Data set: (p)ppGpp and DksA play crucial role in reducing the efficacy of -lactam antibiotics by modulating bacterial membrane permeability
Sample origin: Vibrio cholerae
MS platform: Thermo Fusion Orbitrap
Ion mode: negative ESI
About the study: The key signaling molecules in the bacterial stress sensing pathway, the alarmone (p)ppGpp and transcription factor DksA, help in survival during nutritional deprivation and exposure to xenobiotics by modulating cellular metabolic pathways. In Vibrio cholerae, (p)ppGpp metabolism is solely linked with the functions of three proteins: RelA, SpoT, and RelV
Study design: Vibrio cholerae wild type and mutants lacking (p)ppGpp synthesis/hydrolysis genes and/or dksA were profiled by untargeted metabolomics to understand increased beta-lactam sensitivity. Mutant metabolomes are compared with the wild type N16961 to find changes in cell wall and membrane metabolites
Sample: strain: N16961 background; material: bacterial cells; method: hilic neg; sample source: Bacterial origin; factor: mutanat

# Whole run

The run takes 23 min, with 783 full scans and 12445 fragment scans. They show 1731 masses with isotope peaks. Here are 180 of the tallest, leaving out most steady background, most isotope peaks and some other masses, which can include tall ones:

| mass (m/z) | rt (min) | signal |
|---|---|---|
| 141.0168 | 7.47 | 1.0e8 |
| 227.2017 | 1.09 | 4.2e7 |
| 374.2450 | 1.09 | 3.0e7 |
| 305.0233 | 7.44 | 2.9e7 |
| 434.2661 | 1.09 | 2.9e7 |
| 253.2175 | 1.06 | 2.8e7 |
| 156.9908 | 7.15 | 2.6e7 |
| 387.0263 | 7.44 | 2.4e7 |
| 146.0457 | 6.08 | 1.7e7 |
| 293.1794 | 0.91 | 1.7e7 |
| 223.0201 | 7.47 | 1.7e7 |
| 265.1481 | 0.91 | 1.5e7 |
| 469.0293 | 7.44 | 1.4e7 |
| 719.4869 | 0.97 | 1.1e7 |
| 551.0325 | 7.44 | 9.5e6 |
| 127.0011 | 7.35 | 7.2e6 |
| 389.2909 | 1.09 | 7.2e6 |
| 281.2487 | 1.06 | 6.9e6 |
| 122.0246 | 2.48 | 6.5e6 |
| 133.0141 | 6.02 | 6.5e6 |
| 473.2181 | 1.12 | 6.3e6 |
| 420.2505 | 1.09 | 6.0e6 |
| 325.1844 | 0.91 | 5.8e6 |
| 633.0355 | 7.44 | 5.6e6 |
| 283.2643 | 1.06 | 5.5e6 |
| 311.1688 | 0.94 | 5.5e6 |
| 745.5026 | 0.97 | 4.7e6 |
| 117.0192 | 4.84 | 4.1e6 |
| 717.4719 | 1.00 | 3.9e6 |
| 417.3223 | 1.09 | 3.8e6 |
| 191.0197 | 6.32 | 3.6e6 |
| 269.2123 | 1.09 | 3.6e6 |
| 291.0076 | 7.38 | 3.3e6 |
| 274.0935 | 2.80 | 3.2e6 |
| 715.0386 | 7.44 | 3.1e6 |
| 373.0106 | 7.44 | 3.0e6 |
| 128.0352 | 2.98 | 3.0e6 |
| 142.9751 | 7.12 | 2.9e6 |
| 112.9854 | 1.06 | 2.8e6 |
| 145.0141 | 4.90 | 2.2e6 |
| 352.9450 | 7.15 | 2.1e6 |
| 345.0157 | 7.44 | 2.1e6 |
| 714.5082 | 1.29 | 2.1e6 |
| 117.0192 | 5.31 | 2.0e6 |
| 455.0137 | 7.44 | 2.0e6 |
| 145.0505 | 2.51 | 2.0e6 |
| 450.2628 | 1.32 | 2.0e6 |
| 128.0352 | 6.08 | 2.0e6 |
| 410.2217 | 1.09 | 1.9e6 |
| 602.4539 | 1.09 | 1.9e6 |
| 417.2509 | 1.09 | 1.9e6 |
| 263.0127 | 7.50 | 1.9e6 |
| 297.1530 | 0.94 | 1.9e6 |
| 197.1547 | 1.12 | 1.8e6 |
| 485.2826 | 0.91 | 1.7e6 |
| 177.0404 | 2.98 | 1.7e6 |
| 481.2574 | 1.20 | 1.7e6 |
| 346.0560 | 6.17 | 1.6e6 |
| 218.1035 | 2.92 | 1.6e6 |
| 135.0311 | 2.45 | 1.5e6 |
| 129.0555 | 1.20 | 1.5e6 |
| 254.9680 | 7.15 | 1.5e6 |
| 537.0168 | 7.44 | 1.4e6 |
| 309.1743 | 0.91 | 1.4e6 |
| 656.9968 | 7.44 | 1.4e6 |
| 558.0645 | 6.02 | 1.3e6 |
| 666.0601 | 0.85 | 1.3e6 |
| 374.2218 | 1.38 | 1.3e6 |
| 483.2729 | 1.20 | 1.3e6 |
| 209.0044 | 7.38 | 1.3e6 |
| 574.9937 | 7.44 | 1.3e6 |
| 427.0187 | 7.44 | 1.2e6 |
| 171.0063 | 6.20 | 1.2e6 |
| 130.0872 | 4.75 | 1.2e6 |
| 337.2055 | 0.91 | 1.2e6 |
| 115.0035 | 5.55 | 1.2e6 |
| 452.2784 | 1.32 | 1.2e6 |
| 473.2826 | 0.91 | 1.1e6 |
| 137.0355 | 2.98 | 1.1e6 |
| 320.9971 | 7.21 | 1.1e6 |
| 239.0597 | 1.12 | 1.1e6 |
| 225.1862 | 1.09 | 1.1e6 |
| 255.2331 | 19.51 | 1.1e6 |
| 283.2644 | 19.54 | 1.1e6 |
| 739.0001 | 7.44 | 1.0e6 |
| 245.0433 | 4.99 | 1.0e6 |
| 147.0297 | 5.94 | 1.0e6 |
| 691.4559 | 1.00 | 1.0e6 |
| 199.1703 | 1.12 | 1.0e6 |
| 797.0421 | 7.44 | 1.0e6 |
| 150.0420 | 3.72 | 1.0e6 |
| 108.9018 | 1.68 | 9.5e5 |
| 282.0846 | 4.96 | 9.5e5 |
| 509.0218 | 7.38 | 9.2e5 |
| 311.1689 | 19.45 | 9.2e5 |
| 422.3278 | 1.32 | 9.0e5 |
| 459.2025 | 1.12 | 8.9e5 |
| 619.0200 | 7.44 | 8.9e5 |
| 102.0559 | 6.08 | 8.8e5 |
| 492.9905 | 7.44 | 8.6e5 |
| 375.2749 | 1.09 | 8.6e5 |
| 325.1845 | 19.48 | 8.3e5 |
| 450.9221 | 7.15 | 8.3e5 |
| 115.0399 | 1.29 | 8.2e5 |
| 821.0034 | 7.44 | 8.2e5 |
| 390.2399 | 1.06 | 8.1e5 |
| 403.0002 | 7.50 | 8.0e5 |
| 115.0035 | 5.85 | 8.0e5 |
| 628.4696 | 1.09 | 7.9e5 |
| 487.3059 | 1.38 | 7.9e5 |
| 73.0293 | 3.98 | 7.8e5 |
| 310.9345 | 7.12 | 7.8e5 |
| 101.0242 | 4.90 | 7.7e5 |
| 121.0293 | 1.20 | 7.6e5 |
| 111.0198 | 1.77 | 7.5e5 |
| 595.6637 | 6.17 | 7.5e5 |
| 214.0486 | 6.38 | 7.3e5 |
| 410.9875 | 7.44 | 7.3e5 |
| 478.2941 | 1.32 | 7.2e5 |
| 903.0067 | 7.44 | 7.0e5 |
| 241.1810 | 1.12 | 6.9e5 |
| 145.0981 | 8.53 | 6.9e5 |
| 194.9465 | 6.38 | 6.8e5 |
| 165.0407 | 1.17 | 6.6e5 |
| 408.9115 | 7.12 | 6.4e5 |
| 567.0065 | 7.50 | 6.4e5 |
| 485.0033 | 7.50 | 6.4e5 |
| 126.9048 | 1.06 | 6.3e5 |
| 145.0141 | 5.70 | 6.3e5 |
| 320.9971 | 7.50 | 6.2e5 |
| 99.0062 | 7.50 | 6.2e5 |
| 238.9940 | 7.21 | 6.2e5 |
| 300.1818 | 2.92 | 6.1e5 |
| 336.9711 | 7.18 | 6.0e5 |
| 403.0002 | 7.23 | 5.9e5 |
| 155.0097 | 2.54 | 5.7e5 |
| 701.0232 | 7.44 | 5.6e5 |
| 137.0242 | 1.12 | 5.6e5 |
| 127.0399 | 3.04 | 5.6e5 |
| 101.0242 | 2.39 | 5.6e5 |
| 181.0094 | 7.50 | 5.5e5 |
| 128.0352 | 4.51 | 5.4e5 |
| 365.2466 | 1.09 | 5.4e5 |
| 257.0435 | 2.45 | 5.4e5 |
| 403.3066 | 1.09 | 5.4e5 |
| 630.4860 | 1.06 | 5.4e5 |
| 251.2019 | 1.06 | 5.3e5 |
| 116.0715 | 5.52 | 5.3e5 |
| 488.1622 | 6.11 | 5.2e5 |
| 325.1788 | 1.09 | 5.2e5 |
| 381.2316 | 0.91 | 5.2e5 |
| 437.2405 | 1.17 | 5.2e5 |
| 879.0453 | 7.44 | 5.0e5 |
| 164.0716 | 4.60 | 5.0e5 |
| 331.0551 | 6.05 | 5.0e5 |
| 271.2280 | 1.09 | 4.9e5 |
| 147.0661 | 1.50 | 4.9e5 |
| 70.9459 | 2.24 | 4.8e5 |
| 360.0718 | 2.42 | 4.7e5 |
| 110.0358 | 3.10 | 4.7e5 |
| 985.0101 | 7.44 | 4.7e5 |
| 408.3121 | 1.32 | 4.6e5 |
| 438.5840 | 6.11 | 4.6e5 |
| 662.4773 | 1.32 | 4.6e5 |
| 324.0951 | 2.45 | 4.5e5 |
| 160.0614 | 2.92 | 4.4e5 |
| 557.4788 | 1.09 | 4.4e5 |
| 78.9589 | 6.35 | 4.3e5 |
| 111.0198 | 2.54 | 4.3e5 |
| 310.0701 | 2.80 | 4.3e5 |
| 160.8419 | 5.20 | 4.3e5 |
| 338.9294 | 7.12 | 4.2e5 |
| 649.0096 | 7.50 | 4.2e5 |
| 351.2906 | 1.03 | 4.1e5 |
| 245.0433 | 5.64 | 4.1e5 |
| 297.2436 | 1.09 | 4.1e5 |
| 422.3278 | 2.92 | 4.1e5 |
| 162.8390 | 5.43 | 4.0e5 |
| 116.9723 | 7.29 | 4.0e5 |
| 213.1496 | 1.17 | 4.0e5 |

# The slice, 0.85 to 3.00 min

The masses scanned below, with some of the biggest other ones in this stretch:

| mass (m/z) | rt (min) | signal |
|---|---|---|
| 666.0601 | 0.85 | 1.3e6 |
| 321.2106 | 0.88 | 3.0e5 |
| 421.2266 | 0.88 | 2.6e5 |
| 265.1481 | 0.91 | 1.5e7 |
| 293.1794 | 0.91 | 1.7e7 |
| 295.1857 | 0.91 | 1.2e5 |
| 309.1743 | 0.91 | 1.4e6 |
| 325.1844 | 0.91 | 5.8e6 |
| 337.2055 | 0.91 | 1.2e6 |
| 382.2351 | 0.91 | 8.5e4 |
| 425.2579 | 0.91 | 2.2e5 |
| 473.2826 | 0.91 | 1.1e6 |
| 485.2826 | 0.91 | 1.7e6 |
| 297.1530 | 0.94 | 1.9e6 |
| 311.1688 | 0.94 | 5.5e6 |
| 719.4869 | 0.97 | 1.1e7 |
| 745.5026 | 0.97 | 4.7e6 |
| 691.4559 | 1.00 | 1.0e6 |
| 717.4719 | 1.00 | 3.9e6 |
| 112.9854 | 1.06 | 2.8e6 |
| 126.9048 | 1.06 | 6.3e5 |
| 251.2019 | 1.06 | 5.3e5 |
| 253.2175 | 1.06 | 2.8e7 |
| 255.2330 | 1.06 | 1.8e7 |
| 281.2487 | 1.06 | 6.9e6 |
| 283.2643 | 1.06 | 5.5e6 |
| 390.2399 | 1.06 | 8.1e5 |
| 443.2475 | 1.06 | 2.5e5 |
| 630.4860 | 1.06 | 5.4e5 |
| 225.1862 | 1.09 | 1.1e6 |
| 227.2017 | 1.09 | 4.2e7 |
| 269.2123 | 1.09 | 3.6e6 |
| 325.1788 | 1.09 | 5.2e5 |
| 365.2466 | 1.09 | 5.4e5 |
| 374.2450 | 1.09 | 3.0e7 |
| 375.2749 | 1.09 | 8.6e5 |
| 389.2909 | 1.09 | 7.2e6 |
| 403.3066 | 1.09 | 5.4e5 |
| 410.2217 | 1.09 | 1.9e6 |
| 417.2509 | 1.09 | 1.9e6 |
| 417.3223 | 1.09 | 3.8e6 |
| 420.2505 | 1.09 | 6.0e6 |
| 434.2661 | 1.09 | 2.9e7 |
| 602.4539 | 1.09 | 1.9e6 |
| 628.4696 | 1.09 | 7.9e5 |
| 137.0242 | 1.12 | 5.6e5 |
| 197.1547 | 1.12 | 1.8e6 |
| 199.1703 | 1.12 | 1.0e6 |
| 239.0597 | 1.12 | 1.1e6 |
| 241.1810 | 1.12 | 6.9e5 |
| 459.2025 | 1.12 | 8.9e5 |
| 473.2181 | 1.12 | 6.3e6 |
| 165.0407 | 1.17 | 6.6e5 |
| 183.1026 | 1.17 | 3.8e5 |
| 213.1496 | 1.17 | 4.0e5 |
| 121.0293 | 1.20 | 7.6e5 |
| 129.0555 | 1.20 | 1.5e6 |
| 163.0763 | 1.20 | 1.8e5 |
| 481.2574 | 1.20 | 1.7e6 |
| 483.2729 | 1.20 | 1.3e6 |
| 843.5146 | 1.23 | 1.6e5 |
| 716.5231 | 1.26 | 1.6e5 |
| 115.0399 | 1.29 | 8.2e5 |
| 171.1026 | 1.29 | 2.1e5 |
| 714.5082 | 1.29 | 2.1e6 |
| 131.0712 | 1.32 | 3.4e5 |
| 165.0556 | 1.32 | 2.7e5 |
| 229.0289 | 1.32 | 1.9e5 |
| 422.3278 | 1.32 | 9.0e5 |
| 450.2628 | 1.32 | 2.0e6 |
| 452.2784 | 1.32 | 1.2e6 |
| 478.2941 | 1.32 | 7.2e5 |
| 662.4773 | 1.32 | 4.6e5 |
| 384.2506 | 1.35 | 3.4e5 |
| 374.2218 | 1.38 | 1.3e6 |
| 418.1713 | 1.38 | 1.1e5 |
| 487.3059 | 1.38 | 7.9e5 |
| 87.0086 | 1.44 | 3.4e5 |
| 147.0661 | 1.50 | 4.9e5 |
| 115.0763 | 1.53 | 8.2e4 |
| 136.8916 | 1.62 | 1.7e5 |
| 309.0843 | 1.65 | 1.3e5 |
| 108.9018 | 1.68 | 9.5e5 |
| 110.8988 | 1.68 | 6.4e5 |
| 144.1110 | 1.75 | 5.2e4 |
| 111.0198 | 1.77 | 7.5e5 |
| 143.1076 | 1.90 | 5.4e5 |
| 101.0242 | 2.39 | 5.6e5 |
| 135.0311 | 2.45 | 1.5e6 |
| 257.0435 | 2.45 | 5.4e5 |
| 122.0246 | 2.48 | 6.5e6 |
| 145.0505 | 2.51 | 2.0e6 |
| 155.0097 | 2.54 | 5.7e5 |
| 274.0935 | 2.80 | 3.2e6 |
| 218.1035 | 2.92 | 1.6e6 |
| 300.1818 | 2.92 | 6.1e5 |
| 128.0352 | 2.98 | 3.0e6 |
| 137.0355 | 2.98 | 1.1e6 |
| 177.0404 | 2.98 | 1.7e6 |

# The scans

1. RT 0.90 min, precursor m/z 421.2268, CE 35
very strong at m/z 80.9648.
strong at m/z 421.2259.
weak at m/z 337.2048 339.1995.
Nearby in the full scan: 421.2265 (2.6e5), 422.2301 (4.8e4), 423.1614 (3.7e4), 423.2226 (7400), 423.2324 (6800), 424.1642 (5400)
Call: Likely formula C20H38O7S ([M-H]-, ion C20H37O7S-). Estimated probability 0.93.
Peaks:
421.2259 = C20H37O7S- (precursor)
80.9648 = HO3S-
Structure candidates for C20H38O7S [M-H]-, most likely first:
Docusate, CCCCC(CC)COC(=O)CC(C(=O)OCC(CC)CCCC)S(=O)(=O)O 0.20
1,4-dioctoxy-1,4-dioxobutane-2-sulfonic acid, CCCCCCCCOC(=O)CC(C(=O)OCCCCCCCC)S(=O)(=O)O 0.05
none of these 0.75

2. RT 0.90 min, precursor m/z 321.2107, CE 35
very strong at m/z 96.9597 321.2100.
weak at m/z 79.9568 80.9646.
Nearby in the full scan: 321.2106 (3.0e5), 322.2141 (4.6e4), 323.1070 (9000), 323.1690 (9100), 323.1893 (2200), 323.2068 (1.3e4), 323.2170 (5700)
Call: Likely formula C16H34O4S ([M-H]-, ion C16H33O4S-). Estimated probability 0.98.
Peaks:
321.2100 = C16H33O4S- (precursor)
96.9597 = HO4S-

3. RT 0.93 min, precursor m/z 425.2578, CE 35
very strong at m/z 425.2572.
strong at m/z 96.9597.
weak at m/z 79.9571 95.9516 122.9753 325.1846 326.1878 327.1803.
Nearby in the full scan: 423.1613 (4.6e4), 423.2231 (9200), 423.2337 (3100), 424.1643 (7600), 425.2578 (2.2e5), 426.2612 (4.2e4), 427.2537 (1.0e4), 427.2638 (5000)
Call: [M-H]- of C20H42O7S; a weak lead is 2-[2-(2-tetradecoxyethoxy)ethoxy]ethyl hydrogen sulfate, CCCCCCCCCCCCCCOCCOCCOCCOS(=O)(=O)O or something close to it. Estimated probability 0.51. Class: Organic sulfuric acids and derivatives.
Peaks:
425.2572 = C20H41O7S- (precursor)
122.9753 = C2H3O4S-
96.9597 = HO4S-

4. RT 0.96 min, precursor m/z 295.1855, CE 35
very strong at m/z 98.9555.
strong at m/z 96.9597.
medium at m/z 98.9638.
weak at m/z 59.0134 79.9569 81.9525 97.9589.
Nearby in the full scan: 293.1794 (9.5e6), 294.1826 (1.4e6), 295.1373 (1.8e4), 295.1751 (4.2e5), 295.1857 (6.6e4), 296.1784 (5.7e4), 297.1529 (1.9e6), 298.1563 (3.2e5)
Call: Reads as inorganic or metal-containing ion. Estimated probability 0.80. The spectrum may be mixed.

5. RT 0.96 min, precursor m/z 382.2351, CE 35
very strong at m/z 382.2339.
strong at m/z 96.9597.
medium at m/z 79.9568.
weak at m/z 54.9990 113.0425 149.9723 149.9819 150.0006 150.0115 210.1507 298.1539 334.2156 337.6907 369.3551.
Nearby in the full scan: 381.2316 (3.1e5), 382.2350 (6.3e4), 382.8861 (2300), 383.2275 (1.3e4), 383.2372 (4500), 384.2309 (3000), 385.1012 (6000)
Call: [M-H]- of C18H38O6S; a weak lead is 2-(2-tetradecoxyethoxy)ethyl hydrogen sulfate, CCCCCCCCCCCCCCOCCOCCOS(=O)(=O)O or something close to it. Estimated probability 0.54. Class: Organic sulfuric acids and derivatives. The selected precursor is its M+1 isotope peak.

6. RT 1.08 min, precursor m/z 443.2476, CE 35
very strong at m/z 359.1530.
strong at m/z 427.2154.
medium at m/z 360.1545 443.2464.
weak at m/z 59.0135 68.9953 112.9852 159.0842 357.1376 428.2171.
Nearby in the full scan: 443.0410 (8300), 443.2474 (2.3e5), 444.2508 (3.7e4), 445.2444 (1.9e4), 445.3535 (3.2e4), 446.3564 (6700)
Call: Formula C23H40O6S ([M-H]-), rings plus double bonds: 4. No structure assigned.
Peaks:
443.2464 = C23H39O6S- (precursor)
427.2154 = C22H35O6S- loss of CH4
359.1530 = C17H27O6S- loss of C6H12

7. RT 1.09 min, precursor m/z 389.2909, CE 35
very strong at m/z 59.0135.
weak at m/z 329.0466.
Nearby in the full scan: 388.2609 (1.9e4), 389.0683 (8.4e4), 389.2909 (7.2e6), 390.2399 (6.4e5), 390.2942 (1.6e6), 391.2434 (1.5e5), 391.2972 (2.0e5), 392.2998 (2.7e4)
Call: Ion formula C21H41O6-; adduct and structure open. Estimated probability 0.97.
Peaks:
59.0135 = C2H3O2-

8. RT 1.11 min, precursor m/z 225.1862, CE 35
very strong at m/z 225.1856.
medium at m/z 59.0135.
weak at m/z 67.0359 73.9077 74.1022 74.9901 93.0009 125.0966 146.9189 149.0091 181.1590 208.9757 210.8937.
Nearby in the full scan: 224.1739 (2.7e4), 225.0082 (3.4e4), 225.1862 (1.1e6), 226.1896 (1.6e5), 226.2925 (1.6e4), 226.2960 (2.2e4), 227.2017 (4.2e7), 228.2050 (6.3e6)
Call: Ion formula C14H25O2-; adduct and structure open. Estimated probability 0.98. Class: Fatty Acyls. May be an in-source fragment.
Peaks:
225.1856 = C14H25O2- (precursor)
181.1590 = C12H21O- loss of C2H4O
125.0966 = C8H13O-
59.0135 = C2H3O2-

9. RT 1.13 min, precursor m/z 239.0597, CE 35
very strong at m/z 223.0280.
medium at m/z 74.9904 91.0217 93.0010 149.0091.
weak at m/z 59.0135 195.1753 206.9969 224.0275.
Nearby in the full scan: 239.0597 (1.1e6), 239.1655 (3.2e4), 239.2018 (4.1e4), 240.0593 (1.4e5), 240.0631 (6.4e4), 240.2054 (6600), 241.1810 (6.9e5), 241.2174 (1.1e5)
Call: C8H15O6S- fits the precursor's mass; [M-H]- of C8H16O6S. Structure not assigned.
Peaks:
223.0280 = C7H11O6S- loss of CH4
149.0091 = C4H5O6- loss of C4H10S
93.0010 = C2H5O2S-
91.0217 = C3H7OS-
74.9904 = C2H3OS-

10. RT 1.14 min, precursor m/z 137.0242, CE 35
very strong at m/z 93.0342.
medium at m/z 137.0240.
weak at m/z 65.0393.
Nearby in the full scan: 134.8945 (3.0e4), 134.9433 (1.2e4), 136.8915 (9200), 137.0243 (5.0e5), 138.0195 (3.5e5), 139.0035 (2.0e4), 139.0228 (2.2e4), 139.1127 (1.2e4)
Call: Likely formula C7H6O3 ([M-H]-, ion C7H5O3-). Estimated probability 0.91.
Peaks:
137.0240 = C7H5O3- (precursor)
93.0342 = C6H5O- loss of CO2
65.0393 = C5H5- loss of C2O3
Structure candidates for C7H6O3 [M-H]-, most likely first:
Salicylic acid, O=C(O)c1ccccc1O 0.27
4-Hydroxybenzoic acid, O=C(O)c1ccc(O)cc1 0.13
5-oxocyclohexa-1,3-diene-1-carboxylic acid, O=C1C=CC=C(C(=O)O)C1 0.04
none of these 0.56

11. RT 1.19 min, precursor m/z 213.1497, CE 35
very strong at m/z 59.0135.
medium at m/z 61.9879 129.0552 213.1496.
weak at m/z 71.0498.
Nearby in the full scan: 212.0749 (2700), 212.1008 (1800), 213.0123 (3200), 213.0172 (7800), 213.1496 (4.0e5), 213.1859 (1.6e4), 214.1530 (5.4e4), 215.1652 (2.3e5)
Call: Ion formula C12H21O3-; adduct and structure open. Estimated probability 0.91.
Peaks:
213.1496 = C12H21O3- (precursor)
129.0552 = C6H9O3- loss of C6H12
59.0135 = C2H3O2-

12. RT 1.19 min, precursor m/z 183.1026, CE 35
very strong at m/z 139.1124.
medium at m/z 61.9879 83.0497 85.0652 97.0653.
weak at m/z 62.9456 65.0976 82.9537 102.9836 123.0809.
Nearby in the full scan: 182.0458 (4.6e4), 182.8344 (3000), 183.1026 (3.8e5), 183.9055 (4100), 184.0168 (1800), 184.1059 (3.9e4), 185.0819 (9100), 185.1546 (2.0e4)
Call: Likely formula C10H16O3 ([M-H]-, ion C10H15O3-). Estimated probability 0.98.
Peaks:
139.1124 = C9H15O- loss of CO2
97.0653 = C6H9O- loss of C4H6O2
85.0652 = C5H9O- loss of C5H6O2
83.0497 = C5H7O-

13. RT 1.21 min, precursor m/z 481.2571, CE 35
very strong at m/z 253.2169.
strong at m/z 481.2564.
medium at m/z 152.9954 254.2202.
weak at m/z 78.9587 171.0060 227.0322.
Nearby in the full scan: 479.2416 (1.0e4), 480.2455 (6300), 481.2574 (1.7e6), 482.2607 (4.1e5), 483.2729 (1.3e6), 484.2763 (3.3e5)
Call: Fragments are those of a lysophosphatidylglycerol. Mass fits LPG 16:1, C22H43O9P, as [M-H]-.
Peaks:
481.2564 = C22H42O9P- (precursor)
253.2169 = C16H29O2-
152.9954 = C3H6O5P-

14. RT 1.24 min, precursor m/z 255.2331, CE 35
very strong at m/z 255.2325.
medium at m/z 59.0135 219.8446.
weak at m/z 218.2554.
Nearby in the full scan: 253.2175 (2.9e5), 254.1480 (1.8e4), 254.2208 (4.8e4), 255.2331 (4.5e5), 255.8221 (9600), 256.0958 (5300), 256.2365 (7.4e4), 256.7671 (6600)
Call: Ion formula C16H31O2-; adduct and structure open. May be an in-source fragment. Estimated probability 0.97.
Peaks:
255.2325 = C16H31O2- (precursor)
59.0135 = C2H3O2-

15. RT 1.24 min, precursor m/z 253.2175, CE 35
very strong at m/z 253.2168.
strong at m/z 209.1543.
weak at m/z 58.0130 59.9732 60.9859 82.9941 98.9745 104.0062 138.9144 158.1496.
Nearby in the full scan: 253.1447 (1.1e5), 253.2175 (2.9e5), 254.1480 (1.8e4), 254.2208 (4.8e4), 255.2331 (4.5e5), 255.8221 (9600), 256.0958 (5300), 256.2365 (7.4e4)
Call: Ion formula C16H29O2-; adduct and structure open. May be an in-source fragment. Estimated probability 0.99.
Peaks:
253.2168 = C16H29O2- (precursor)
209.1543 = C13H21O2- loss of C3H8

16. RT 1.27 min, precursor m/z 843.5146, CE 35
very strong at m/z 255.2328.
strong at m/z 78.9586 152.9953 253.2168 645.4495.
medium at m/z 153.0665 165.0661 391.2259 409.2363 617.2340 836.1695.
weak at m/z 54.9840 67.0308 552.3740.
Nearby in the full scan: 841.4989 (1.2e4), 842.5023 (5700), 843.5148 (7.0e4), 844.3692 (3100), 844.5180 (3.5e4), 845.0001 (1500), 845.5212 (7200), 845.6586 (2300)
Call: No formula scored well. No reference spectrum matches.

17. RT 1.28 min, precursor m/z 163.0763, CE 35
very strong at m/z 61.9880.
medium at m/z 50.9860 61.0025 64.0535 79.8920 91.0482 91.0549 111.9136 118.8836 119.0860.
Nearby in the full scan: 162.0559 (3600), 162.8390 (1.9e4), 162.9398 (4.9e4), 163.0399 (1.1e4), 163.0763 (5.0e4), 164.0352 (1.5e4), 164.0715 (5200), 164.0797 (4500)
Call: No formula scored well. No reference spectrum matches. The spectrum may be mixed.

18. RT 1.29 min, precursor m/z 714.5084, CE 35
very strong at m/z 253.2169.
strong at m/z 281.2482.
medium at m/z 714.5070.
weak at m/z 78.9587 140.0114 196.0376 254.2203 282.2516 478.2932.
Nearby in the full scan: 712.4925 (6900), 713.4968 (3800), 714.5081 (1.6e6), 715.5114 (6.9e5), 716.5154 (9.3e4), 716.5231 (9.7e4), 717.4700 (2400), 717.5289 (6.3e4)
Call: Level 3: PE 16:1_18:1 | C39H74NO8P | [M-H]-.
Peaks:
714.5070 = C39H73NO8P- (precursor)
281.2482 = C18H33O2-
253.2169 = C16H29O2-

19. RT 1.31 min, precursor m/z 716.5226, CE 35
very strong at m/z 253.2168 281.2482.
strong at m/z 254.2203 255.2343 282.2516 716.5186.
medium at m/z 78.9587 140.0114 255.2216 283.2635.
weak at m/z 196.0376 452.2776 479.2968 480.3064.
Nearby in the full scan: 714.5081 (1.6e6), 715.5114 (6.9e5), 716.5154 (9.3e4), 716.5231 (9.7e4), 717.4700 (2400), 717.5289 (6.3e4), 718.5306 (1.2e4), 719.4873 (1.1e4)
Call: phosphatidylethanolamine; PE 16:1_18:0; C39H76NO8P; [M-H]-. Chain lengths come from the fragments; sn-positions and double-bond positions are open.
Peaks:
716.5186 = C39H75NO8P- (precursor)
283.2635 = C18H35O2-
281.2482 = C18H33O2-
253.2168 = C16H29O2-
196.0376 = C5H11NO5P-
140.0114 = C2H7NO4P-
78.9587 = O3P-

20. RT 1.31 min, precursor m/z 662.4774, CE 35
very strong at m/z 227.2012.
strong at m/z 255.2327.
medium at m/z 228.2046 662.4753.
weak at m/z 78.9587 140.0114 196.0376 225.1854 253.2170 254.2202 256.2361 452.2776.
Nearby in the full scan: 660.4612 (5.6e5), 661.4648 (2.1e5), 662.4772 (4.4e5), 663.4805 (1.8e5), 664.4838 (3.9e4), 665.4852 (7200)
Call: Lipid: PE 14:0_16:0 (C35H70NO8P, [M-H]-). The spectrum gives chain length, not branching or attachment site.
Peaks:
662.4753 = C35H69NO8P- (precursor)
255.2327 = C16H31O2-
227.2012 = C14H27O2-

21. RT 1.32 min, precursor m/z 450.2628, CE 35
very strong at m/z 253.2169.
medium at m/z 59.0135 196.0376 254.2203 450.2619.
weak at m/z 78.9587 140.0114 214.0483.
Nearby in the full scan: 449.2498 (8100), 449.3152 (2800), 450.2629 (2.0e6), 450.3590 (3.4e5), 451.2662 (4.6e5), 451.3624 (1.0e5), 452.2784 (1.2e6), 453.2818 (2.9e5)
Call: LPE 16:1, C21H42NO7P, [M-H]-; lysophosphatidylethanolamine by its class-specific fragments.
Peaks:
450.2619 = C21H41NO7P- (precursor)
253.2169 = C16H29O2-
196.0376 = C5H11NO5P-
78.9587 = O3P-
59.0135 = C2H3O2-

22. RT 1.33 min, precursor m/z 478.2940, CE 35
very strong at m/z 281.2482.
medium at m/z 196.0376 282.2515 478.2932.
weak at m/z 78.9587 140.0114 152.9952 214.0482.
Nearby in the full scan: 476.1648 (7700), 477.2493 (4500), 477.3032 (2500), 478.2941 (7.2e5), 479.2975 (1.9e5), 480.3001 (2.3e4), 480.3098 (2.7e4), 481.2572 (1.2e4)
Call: Lipid: LPE 18:1 (C23H46NO7P, [M-H]-).
Peaks:
478.2932 = C23H45NO7P- (precursor)
281.2482 = C18H33O2-
196.0376 = C5H11NO5P-
78.9587 = O3P-

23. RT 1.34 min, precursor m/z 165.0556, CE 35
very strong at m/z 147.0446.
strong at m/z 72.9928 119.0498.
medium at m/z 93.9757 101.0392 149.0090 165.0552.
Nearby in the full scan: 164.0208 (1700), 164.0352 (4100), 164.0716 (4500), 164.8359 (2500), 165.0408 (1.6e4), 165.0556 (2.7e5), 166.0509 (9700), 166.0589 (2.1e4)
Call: Ion formula C9H9O3-; adduct and structure open. Estimated probability 1.00.
Peaks:
165.0552 = C9H9O3- (precursor)
147.0446 = C9H7O2- loss of H2O
119.0498 = C8H7O- loss of CH2O2
101.0392 = C8H5- loss of CH2O2 + H2O
72.9928 = C2HO3- loss of C7H8

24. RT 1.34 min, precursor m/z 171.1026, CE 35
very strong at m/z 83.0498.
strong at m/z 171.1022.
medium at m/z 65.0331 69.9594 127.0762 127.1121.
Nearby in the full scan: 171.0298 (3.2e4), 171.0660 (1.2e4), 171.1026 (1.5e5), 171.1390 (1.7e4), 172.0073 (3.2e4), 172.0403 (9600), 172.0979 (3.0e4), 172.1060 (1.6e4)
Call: Likely formula C9H16O3 ([M-H]-, ion C9H15O3-). Estimated probability 0.90.
Peaks:
171.1022 = C9H15O3- (precursor)
127.1121 = C8H15O- loss of CO2
127.0762 = C7H11O2- loss of C2H4O
83.0498 = C5H7O- loss of C4H8O2

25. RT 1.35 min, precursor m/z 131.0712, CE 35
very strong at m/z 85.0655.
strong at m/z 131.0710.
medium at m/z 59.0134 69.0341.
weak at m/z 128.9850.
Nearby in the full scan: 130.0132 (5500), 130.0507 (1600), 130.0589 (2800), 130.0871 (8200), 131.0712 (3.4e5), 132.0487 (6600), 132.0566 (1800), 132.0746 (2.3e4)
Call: Ion formula C6H11O3-; adduct and structure open. Estimated probability 1.00.
Peaks:
131.0710 = C6H11O3- (precursor)
85.0655 = C5H9O- loss of CH2O2
69.0341 = C4H5O- loss of C2H6O2
59.0134 = C2H3O2- loss of C4H8O

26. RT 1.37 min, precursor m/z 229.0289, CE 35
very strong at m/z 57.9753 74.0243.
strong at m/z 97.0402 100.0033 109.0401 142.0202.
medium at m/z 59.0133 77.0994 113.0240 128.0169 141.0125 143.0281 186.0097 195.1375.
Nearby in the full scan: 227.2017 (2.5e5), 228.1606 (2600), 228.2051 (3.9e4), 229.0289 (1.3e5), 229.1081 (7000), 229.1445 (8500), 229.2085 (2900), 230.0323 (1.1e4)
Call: Ion formula C8H9N2O4S-; adduct and structure open. Estimated probability 1.00. Class: Carboxylic acids and derivatives.
Peaks:
186.0097 = C6H6N2O3S-•
143.0281 = C5H7N2OS- loss of C3H2O3
142.0202 = C5H6N2OS-•
141.0125 = C5H5N2OS- loss of C3H4O3
128.0169 = C5H6NOS-
113.0240 = C5H5O3-
109.0401 = C5H5N2O-
100.0033 = C3H2NO3-
97.0402 = C4H5N2O-
74.0243 = C2H4NO2-
59.0133 = C2H3O2-
57.9753 = CNS-

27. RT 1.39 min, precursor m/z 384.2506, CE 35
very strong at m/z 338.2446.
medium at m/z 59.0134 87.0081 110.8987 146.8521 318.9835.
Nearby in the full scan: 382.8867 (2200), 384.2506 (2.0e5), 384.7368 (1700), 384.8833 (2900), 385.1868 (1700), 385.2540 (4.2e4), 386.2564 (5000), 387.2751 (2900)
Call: Tentative composition C19H34N3O5-. Estimated probability 0.53.
Peaks:
338.2446 = C18H32N3O3- loss of CH2O2
87.0081 = C3H3O3-
59.0134 = C2H3O2-

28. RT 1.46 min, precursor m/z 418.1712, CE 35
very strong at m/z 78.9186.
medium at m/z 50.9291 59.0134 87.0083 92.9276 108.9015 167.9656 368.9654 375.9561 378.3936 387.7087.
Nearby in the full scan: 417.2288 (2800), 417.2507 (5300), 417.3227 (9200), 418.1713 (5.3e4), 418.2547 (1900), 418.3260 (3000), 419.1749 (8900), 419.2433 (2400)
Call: No formula scored well. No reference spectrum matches.

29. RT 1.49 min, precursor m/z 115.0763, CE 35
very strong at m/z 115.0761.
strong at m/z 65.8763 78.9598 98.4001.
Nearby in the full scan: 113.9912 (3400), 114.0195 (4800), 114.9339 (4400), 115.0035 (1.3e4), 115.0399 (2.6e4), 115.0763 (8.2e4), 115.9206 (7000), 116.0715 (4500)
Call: Tentative composition C6H11O2-. A better scan would help confirm this. Some main peaks are unassigned, so the spectrum may be mixed.

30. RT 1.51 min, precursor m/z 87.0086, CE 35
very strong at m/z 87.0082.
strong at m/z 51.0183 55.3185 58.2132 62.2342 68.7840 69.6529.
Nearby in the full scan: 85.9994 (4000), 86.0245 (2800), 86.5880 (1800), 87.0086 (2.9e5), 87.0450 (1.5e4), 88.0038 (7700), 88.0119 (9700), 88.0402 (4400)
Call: Tentative composition C3H3O3-. May be an in-source fragment. Some main peaks are unassigned, so the spectrum may be mixed.

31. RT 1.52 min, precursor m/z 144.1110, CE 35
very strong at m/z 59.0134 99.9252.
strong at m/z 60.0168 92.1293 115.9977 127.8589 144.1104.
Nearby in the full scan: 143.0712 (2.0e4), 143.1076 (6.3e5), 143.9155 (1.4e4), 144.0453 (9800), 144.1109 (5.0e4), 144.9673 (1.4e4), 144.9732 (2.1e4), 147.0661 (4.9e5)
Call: Ion formula C8H15O2-; adduct and structure open. The selected precursor is its M+1 isotope peak.

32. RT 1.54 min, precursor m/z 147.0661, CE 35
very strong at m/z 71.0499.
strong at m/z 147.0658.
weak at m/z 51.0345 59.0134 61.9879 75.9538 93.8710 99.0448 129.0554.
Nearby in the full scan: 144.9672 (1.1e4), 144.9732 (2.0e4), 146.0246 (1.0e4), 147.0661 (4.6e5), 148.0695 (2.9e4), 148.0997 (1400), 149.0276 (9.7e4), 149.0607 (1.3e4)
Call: Ion formula C6H11O4-; adduct and structure open. Estimated probability 0.99.
Peaks:
147.0658 = C6H11O4- (precursor)
71.0499 = C4H7O- loss of C2H4O3

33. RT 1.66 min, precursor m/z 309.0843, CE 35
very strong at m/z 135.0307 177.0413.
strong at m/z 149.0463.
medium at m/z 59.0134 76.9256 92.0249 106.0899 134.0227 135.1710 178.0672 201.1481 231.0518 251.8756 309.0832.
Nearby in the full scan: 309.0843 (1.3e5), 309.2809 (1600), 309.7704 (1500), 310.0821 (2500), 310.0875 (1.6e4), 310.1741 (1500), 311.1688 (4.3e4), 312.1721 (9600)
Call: Likely formula C12H14N4O6 ([M-H]-, ion C12H13N4O6-). Estimated probability 0.98.
Peaks:
309.0832 = C12H13N4O6- (precursor)
231.0518 = C10H7N4O3- loss of C2H6O3
177.0413 = C7H5N4O2-
149.0463 = C6H5N4O-
135.0307 = C5H3N4O-
92.0249 = C4H2N3-
59.0134 = C2H3O2-
Structure candidates for C12H14N4O6 [M-H]-, most likely first:
CC(=O)OCC1OC(n2cnc3c(=O)[nH]cnc32)C(O)C1O 0.22
none of these 0.78

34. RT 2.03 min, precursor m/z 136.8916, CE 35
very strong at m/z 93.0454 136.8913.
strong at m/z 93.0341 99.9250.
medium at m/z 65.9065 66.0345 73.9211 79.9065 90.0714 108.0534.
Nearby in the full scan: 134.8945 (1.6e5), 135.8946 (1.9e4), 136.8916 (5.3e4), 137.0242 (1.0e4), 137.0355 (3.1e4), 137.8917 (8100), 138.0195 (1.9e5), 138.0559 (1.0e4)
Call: Reads as inorganic or metal-containing ion. A better scan would help confirm this. Estimated probability 0.78. The spectrum may be mixed.

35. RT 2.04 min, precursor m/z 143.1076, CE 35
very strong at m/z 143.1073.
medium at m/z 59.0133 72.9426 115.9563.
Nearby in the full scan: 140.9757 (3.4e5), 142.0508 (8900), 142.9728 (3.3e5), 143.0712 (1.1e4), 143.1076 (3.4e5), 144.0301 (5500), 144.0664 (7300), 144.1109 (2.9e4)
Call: Ion formula C8H15O2-; adduct and structure open. A better scan would help confirm this. The spectrum may be mixed.

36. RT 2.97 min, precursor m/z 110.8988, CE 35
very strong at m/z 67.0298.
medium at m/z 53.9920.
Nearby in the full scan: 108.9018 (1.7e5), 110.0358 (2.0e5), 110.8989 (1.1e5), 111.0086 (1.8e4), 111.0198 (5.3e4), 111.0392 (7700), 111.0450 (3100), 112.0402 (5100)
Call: Reads as inorganic or metal-containing ion. A better scan would help confirm this. Estimated probability 0.78.

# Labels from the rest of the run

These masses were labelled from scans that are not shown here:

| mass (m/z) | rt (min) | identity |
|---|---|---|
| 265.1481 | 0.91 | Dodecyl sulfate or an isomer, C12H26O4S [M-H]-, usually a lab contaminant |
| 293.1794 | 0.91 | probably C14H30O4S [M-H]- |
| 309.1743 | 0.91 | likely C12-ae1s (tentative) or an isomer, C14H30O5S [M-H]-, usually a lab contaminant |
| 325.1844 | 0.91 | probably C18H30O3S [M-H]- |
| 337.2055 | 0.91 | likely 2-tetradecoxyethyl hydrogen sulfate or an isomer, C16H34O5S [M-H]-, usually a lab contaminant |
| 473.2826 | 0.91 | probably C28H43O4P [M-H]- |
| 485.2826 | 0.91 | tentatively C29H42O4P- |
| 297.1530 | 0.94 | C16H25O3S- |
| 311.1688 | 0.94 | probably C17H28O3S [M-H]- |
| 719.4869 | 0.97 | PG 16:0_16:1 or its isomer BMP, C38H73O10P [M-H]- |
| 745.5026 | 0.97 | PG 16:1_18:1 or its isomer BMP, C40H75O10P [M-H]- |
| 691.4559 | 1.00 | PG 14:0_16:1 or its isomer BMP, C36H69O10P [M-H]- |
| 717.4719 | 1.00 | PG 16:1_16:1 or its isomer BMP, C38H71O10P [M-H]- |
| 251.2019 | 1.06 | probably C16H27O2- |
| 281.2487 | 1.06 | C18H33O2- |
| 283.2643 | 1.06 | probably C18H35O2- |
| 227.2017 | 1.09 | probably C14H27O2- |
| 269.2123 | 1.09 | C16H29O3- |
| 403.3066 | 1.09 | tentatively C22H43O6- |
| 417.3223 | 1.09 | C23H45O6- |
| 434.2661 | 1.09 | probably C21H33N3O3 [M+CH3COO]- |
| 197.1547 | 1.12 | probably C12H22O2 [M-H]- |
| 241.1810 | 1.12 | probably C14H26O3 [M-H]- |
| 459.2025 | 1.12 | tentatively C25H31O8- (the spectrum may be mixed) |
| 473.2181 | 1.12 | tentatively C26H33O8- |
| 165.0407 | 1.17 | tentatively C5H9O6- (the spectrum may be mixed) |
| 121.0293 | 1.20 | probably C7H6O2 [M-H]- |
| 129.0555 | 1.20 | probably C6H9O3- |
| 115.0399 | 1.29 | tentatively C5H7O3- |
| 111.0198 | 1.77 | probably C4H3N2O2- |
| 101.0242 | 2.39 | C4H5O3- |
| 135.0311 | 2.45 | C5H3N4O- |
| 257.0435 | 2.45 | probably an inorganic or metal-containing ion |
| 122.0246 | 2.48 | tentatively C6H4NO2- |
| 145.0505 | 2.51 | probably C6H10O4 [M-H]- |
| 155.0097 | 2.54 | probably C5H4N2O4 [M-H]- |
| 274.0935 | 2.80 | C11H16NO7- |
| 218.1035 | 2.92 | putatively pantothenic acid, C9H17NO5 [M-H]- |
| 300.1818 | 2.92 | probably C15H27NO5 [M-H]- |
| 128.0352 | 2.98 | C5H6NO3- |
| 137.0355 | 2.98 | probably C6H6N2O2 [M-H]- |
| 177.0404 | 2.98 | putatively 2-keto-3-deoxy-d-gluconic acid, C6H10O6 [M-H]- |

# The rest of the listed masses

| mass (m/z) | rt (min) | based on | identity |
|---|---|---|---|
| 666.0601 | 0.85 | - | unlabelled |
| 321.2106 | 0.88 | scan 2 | probably C16H34O4S [M-H]- |
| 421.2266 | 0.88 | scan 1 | probably C20H38O7S [M-H]- |
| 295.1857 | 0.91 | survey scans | probably an isotope peak of 293.1794 |
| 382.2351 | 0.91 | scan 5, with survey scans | probably an isotope peak of 381.2316 |
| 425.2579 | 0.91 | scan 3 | tentatively 2-[2-(2-tetradecoxyethoxy)ethoxy]ethyl hydrogen sulfate or an isomer, C20H42O7S [M-H]-, usually a lab contaminant |
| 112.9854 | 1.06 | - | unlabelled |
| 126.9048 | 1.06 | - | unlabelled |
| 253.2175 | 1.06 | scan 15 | C16H29O2- |
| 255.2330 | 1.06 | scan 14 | C16H31O2- |
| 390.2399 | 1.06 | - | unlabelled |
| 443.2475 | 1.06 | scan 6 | probably C23H40O6S [M-H]- |
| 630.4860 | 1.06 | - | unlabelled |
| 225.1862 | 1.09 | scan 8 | C14H25O2- |
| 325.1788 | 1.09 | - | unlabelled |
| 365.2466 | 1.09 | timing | probably [M+Cl]- of the molecule that gives 389.2909 (C19H38O4) |
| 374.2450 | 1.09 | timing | probably [M-H]- of the molecule that gives 434.2661 (C21H33N3O3) |
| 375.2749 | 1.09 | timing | probably [M+HCOO]- of the molecule that gives 389.2909 (C19H38O4) |
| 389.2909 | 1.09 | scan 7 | C21H41O6-, which with 375.2749 and 365.2466 fits [M+CH3COO]- of C19H38O4 |
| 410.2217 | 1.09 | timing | probably [M+Cl]- of the molecule that gives 434.2661 (C21H33N3O3) |
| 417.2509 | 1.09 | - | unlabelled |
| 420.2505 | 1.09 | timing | probably [M+HCOO]- of the molecule that gives 434.2661 (C21H33N3O3) |
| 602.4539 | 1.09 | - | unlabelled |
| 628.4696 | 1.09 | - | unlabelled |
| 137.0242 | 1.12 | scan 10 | probably C7H6O3 [M-H]- |
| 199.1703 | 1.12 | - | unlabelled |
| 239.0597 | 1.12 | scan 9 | probably C8H16O6S [M-H]- |
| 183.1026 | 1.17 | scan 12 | probably C10H16O3 [M-H]- |
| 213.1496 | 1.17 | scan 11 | C12H21O3- |
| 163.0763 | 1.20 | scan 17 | unlabelled |
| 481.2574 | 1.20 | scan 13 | LPG 16:1, C22H43O9P [M-H]- |
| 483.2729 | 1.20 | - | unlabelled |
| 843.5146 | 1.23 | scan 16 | unlabelled |
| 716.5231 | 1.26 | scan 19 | PE 16:1_18:0, C39H76NO8P [M-H]- |
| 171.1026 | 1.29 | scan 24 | probably C9H16O3 [M-H]- |
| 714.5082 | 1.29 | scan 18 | PE 16:1_18:1, C39H74NO8P [M-H]- |
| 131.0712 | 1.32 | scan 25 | C6H11O3- |
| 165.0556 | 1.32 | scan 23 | C9H9O3- |
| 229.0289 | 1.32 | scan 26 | C8H9N2O4S- |
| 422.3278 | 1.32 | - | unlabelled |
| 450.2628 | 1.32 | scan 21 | LPE 16:1, C21H42NO7P [M-H]- |
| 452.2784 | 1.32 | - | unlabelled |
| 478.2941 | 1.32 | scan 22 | LPE 18:1, C23H46NO7P [M-H]- |
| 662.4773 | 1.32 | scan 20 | PE 14:0_16:0, C35H70NO8P [M-H]- |
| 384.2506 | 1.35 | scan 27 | tentatively C19H34N3O5- |
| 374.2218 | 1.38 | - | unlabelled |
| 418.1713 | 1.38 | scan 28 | unlabelled |
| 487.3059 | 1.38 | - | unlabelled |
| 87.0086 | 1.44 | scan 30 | tentatively C3H3O3- (the spectrum may be mixed) |
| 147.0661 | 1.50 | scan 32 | C6H11O4- |
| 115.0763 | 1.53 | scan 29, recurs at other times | tentatively C6H11O2- (the spectrum may be mixed) (perhaps background, or a peak's tail) |
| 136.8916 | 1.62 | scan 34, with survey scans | probably an isotope peak of 134.8945 |
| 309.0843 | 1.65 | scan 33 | probably C12H14N4O6 [M-H]- |
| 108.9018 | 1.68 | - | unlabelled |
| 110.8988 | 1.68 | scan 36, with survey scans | probably an isotope peak of 108.9018 |
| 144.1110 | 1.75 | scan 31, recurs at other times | perhaps an isotope peak of C8H15O2- (perhaps background, or a peak's tail) |
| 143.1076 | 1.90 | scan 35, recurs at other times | probably C8H15O2- (the spectrum may be mixed) (perhaps background, or a peak's tail) |

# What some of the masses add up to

- At 1.09 min, 4 masses probably come from one molecule, C21H33N3O3: 434.2661 [M+CH3COO]-, 374.2450 [M-H]-, 420.2505 [M+HCOO]- and 410.2217 [M+Cl]-.
- At 1.09 min, 3 masses probably come from one molecule, C19H38O4: 389.2909 [M+CH3COO]-, 375.2749 [M+HCOO]- and 365.2466 [M+Cl]-.